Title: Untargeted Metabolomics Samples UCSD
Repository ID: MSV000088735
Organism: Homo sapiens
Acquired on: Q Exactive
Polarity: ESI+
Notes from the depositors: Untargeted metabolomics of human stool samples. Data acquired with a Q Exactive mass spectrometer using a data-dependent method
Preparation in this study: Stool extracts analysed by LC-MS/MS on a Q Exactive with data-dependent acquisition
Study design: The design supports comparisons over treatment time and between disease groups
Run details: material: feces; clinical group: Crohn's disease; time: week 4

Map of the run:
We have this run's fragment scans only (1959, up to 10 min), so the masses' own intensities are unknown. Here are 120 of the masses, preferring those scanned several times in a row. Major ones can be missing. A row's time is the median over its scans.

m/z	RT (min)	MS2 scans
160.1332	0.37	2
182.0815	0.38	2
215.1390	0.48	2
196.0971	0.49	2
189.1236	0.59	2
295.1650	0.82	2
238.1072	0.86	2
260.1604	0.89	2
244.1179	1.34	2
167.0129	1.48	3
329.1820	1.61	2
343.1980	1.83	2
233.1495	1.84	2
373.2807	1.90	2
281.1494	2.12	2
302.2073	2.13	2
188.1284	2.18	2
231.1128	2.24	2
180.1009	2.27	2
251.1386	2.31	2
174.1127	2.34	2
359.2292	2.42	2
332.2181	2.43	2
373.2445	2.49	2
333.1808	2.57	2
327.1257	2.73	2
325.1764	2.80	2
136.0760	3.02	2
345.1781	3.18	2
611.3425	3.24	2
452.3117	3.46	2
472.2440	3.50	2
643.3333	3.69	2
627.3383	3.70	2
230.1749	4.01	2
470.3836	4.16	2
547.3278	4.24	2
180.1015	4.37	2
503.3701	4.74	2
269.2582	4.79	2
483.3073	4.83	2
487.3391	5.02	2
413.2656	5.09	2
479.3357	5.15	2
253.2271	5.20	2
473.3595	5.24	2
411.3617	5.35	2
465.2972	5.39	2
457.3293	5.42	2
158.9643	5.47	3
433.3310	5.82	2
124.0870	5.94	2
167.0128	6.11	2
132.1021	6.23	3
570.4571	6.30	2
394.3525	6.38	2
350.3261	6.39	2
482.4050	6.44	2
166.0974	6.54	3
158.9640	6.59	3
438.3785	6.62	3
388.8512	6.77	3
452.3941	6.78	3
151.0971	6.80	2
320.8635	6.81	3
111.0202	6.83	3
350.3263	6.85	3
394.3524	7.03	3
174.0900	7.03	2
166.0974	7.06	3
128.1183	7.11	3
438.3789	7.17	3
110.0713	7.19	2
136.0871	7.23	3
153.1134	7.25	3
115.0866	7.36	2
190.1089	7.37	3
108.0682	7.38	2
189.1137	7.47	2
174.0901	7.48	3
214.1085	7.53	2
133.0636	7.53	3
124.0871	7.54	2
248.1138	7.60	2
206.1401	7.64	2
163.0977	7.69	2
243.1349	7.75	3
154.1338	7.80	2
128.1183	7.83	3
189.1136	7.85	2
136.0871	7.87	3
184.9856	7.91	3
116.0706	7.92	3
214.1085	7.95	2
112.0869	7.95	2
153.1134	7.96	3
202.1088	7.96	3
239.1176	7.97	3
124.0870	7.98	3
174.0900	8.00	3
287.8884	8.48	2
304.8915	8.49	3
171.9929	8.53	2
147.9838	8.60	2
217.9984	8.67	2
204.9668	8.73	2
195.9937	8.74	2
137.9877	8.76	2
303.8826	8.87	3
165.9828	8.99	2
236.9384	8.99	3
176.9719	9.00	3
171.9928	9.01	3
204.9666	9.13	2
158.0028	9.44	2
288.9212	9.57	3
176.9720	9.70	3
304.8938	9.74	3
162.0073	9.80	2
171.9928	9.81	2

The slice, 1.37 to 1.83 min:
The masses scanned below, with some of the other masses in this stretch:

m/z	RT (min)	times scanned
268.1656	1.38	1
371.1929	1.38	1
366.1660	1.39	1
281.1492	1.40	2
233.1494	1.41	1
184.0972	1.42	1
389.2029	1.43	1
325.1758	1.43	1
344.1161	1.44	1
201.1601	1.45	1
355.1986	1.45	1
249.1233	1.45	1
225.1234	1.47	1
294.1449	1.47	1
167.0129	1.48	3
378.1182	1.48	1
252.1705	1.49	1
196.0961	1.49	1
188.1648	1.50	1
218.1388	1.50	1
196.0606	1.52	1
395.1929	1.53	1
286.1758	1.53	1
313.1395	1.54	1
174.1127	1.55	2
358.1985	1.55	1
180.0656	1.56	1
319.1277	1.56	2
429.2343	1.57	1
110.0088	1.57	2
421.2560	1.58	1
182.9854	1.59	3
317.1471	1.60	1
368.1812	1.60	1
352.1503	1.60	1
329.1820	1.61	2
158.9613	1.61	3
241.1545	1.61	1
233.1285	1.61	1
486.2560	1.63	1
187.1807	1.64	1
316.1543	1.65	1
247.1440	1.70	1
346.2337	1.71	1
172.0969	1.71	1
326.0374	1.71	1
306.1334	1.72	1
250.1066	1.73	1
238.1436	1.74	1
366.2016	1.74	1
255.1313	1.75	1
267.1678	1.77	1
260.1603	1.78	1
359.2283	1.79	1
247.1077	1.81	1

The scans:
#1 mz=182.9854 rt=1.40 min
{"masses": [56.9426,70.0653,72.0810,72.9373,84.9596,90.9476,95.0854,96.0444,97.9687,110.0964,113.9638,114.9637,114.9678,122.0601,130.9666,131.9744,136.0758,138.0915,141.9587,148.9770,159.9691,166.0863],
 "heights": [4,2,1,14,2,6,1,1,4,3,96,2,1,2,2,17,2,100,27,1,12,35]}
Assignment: Reads as inorganic or metal-containing ion. Estimated probability 0.80.

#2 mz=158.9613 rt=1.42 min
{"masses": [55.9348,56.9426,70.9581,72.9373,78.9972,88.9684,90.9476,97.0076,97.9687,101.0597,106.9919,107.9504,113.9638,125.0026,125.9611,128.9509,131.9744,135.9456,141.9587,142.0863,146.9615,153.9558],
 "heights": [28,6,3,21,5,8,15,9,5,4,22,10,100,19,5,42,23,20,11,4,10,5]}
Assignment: Reads as salt cluster ion. Estimated probability 0.80.

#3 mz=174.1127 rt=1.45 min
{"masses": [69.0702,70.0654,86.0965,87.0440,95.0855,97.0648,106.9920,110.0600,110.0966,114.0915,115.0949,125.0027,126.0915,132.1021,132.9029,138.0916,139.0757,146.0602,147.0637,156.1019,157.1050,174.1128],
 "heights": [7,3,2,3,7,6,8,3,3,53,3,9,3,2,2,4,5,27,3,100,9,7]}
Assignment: Ion formula C8H16NO3+; adduct and structure open. Estimated probability 1.00.

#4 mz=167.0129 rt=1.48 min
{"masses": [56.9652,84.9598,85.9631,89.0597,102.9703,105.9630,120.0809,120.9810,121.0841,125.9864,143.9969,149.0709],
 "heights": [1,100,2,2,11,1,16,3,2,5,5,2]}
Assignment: Reads as calcium adduct ion (CaC5H7N2O2+). Estimated probability 0.86.

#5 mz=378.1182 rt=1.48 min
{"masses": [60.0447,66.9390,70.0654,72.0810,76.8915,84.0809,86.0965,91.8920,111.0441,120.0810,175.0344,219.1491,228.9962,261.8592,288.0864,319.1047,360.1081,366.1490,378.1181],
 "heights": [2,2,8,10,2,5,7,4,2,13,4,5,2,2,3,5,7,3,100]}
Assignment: Fragment formulas: 360.1081 C18H18NO7+, 120.0810 C8H10N+, 86.0965 C5H12N+, 84.0809 C5H10N+, 72.0810 C4H10N+, 70.0654 C4H8N+. The ion is best explained as C18H20NO8+.

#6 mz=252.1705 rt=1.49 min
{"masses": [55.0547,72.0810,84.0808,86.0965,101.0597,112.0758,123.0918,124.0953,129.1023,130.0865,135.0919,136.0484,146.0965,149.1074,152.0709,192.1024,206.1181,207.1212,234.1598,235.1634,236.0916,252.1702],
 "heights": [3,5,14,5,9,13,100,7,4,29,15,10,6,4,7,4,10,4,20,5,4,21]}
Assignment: Peaks explained: 234.1598 C13H20N3O+, 135.0919 C8H11N2+, 130.0865 C6H12NO2+, 123.0918 C7H11N2+. Ion formula C13H22N3O2+; adduct and structure open. Estimated probability 0.90.

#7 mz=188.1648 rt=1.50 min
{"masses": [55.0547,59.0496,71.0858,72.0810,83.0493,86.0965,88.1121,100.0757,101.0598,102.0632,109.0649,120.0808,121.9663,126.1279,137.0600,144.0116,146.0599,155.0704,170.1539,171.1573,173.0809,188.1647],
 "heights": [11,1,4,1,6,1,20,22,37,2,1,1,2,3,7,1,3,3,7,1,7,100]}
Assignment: Likely formula C10H21NO2 ([M+H]+, ion C10H22NO2+). Estimated probability 0.98.
Structure candidates for C10H21NO2 [M+H]+, most likely first:
  5-(3-methylbutylamino)pentanoic acid, CC(C)CCNCCCCC(=O)O (6%)
  5-(pentylamino)pentanoic acid, CCCCCNCCCCC(=O)O (4%)
  other (90%)

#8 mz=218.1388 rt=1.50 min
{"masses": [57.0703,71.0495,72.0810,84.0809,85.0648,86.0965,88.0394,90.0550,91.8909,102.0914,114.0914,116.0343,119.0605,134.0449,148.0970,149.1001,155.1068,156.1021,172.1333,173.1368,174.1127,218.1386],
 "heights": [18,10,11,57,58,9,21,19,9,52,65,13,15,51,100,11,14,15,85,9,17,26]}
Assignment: Assigned ions: 172.1333 C9H18NO2+, 148.0970 C6H14NO3+, 114.0914 C6H12NO+, 85.0648 C5H9O+. Ion formula C10H20NO4+; adduct and structure open. Estimated probability 1.00. Likely class: Carboxylic acids and derivatives.

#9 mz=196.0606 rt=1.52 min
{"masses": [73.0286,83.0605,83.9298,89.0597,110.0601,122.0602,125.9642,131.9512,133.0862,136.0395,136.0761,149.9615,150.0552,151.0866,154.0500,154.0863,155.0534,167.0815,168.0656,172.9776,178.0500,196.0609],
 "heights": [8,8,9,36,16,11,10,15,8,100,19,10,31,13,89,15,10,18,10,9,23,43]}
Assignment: Assigned ions: 178.0500 C9H8NO3+, 154.0500 C7H8NO3+, 150.0552 C8H8NO2+, 136.0395 C7H6NO2+. Likely formula C9H9NO4 ([M+H]+, ion C9H10NO4+). Estimated probability 0.95.

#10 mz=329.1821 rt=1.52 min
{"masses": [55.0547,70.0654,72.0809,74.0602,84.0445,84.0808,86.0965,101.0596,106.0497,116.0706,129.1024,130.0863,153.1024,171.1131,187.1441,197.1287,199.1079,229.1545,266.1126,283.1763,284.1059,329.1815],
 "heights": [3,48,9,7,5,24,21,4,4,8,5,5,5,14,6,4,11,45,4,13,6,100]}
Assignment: Mass differences fit CH2O2 to 283.1763. Ranked ion formulas (unconfirmed): C14H25N4O5+ 0.76. The first would be C14H24N4O5 as [M+H]+. If C14H25N4O5+: peaks explained: 283.1763 C13H23N4O3+, 229.1545 C11H21N2O3+, 171.1131 C8H15N2O2+, 86.0965 C5H12N+, 84.0808 C5H10N+, 70.0654 C4H8N+.

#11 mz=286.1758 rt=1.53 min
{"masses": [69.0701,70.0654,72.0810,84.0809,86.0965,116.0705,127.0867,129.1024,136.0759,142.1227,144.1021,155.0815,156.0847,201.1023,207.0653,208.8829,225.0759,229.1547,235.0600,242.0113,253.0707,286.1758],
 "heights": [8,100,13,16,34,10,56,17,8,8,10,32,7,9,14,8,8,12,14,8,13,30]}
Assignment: Fragments: 155.0815 C7H11N2O2+, 127.0867 C6H11N2O+, 86.0965 C5H12N+, 70.0654 C4H8N+. Likely formula C13H23N3O4 ([M+H]+, ion C13H24N3O4+). Estimated probability 0.92.
Structure candidates for C13H23N3O4 [M+H]+, most likely first:
  Gly-Pro-Ile, CCC(C)C(NC(=O)C1CCCN1C(=O)CN)C(=O)O (15%)
  Gly-Pro-Leu, CC(C)CC(NC(=O)C1CCCN1C(=O)CN)C(=O)O (10%)
  other (75%)

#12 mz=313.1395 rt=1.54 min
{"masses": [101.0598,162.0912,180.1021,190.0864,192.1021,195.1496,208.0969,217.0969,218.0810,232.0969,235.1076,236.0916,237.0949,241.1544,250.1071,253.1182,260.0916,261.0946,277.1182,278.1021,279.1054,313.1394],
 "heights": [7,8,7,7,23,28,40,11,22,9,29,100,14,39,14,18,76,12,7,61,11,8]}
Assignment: Peaks explained: 278.1021 C14H16NO5+, 260.0916 C14H14NO4+, 241.1544 C12H21N2O3+, 236.0916 C12H14NO4+, 235.1076 C12H15N2O3+, 208.0969 C11H14NO3+. Likely formula C14H20N2O6 ([M+H]+, ion C14H21N2O6+). Estimated probability 0.83.

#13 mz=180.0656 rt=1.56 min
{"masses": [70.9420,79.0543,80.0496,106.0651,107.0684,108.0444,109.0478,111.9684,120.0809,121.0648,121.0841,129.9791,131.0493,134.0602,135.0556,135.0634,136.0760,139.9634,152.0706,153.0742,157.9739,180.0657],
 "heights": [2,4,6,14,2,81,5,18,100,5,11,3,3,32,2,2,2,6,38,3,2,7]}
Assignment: Assigned ions: 152.0706 C8H10NO2+, 134.0602 C8H8NO+, 108.0444 C6H6NO+, 106.0651 C7H8N+. Ion formula C9H10NO3+; adduct and structure open. Estimated probability 0.99.
Structure candidates, most likely first:
  2-[2-formyl-5-(hydroxymethyl)pyrrol-1-yl]propanoic acid, CC(C(=O)O)n1c(C=O)ccc1CO as [M+H-H2O]+ (in silico) (12%)
  CC1C(=O)OCc2ccc(C=O)n21 as [M+H]+ (8%)
  other (80%)

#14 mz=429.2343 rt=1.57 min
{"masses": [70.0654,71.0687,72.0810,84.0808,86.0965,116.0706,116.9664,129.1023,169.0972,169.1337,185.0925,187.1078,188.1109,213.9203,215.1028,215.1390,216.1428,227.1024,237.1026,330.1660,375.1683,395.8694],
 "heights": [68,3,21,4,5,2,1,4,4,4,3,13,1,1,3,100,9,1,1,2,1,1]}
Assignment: Assigned ions: 215.1390 C10H19N2O3+, 72.0810 C4H10N+, 70.0654 C4H8N+. Likely formula C19H32N4O7 ([M+H]+, ion C19H33N4O7+). Estimated probability 1.00. Likely class: Polypeptides.
Structure candidates for C19H32N4O7 [M+H]+, most likely first:
  CC(C)C(N)C(=O)NC(CC(=O)O)C(=O)N1CCCC1C(=O)NC(C(=O)O)C(C)C (in silico) (22%)
  other (78%)

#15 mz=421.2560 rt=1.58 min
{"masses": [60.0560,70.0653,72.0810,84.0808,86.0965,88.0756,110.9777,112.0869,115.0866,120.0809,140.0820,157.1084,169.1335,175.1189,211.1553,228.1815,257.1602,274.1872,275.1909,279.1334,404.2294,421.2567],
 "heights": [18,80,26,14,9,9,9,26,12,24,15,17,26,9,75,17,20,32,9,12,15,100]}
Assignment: Fragment formulas: 274.1872 C11H24N5O3+, 211.1553 C10H19N4O+, 169.1335 C9H17N2O+, 112.0869 C5H10N3+, 72.0810 C4H10N+, 70.0653 C4H8N+. Likely formula C20H32N6O4 ([M+H]+, ion C20H33N6O4+). Estimated probability 0.97. Likely class: Polypeptides.
Structure candidates for C20H32N6O4 [M+H]+, most likely first:
  Arg-Val-Phe, CC(C)C(NC(=O)C(N)CCCN=C(N)N)C(=O)NC(Cc1ccccc1)C(=O)O (49%)
  other (51%)

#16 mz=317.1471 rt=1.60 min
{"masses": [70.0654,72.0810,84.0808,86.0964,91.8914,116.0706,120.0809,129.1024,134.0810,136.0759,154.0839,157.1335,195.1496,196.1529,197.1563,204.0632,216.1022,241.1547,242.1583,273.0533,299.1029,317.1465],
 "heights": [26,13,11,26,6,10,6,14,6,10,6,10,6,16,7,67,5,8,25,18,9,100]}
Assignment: Ion formula probably C15H22N2NaO4+. Estimated probability 0.63. Likely class: Carboxylic acids and derivatives.
Structure candidates for C15H22N2O4 [M+Na]+, most likely first:
  H-Leu-Tyr-OH, CC(C)CC(N)C(=O)NC(Cc1ccc(O)cc1)C(=O)O (7%)
  Ile-Tyr, CCC(C)C(N)C(=O)NC(Cc1ccc(O)cc1)C(=O)O (6%)
  other (87%)

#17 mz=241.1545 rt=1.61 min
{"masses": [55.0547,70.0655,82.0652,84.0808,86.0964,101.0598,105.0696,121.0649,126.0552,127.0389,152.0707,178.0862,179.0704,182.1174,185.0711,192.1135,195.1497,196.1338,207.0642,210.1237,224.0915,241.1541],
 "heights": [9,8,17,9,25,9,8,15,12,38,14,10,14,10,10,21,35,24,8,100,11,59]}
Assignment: Mass differences fit CH3NO to 196.1338, CH2O2 to 195.1497. Assigned product ions: 196.1338 C11H18NO2+, 195.1497 C11H19N2O+, 127.0389 C6H7O3+, 121.0649 C8H9O+, 86.0964 C5H12N+, 82.0652 C5H8N+. Ion formula probably C12H21N2O3+. Estimated probability 0.59. Likely class: Carboxylic acids and derivatives.

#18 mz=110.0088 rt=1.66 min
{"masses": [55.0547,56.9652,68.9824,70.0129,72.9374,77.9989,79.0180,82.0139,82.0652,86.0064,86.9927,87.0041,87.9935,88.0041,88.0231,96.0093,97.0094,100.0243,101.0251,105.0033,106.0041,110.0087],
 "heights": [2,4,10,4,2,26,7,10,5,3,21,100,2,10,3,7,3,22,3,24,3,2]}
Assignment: Reads as magnesium adduct ion (MgC3H4NO2+). Estimated probability 0.94.

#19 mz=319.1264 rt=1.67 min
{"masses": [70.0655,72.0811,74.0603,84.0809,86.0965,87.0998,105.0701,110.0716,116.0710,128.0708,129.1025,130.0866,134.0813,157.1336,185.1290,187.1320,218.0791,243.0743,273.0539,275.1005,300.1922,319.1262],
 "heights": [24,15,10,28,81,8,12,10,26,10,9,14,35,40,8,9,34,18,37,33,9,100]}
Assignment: Ion formula probably C14H20N2NaO5+. A better scan would help confirm this. Estimated probability 0.73.

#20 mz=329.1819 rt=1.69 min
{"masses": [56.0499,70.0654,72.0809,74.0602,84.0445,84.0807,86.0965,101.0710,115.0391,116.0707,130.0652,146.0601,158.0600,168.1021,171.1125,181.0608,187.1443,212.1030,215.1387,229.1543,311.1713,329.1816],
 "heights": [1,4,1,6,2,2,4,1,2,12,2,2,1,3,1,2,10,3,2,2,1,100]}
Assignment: Assigned product ions: 187.1443 C9H19N2O2+, 116.0707 C5H10NO2+, 74.0602 C3H8NO+. Level 4: C14H24N4O5 | [M+H]+.

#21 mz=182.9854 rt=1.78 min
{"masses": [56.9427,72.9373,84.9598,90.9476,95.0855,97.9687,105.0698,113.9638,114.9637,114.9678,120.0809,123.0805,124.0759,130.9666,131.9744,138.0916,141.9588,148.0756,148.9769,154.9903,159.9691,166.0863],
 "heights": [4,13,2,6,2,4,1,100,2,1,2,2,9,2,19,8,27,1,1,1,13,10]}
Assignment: Reads as inorganic or metal-containing ion. Estimated probability 0.80.

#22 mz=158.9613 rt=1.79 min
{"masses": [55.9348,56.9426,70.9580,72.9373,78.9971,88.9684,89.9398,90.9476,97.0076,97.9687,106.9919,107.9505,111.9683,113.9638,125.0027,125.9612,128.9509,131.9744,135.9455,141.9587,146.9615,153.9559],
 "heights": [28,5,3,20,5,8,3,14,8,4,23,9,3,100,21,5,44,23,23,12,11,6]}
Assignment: Reads as salt cluster ion. Estimated probability 0.80.

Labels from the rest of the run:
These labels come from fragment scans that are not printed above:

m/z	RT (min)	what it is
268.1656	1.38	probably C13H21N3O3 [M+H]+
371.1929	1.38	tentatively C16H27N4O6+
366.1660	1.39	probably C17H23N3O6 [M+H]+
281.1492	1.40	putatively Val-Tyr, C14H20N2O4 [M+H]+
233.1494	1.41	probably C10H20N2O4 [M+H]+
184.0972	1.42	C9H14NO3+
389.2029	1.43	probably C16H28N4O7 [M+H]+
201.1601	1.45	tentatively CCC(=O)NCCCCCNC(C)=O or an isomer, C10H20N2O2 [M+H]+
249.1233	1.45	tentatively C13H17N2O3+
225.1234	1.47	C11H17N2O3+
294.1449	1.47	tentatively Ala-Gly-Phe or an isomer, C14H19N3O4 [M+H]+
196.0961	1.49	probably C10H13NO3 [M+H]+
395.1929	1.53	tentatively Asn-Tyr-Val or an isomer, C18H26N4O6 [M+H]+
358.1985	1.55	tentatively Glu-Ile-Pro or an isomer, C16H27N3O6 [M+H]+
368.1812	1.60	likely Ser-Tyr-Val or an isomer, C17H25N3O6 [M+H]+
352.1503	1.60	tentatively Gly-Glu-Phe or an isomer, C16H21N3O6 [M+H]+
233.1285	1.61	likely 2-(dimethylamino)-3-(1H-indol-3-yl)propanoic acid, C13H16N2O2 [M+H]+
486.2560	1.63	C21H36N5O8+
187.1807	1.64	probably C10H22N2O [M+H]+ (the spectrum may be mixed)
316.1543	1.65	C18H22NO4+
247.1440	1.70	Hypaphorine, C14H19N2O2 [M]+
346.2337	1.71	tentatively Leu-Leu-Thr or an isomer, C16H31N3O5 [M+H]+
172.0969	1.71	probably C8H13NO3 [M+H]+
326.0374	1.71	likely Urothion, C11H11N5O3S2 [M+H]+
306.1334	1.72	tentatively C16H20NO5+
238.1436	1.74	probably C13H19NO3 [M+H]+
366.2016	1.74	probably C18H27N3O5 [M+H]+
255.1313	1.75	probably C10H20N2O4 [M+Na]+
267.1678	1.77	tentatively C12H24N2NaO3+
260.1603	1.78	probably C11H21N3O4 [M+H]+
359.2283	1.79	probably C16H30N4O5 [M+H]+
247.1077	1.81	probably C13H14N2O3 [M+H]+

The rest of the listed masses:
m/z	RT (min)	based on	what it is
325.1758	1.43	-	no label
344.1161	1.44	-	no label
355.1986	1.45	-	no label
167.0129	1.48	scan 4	probably a calcium adduct ion
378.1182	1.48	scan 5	C18H20NO8+
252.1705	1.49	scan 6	C13H22N3O2+
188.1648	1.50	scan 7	probably C10H21NO2 [M+H]+
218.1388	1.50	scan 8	C10H20NO4+
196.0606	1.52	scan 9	probably C9H9NO4 [M+H]+
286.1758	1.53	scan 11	probably C13H23N3O4 [M+H]+
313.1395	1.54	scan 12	probably C14H20N2O6 [M+H]+
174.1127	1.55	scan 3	C8H16NO3+
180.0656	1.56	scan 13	C9H10NO3+
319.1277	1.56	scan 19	tentatively C14H20N2NaO5+
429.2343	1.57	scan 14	probably C19H32N4O7 [M+H]+
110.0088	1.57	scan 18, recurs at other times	probably a magnesium adduct ion (perhaps background, or a peak's tail)
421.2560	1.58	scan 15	probably C20H32N6O4 [M+H]+
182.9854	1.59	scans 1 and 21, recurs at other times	probably an inorganic or metal-containing ion (perhaps background, or a peak's tail)
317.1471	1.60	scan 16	tentatively C15H22N2NaO4+
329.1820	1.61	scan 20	probably C14H24N4O5 [M+H]+
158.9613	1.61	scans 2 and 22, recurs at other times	probably a salt cluster ion (perhaps background, or a peak's tail)
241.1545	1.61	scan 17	tentatively C12H21N2O3+
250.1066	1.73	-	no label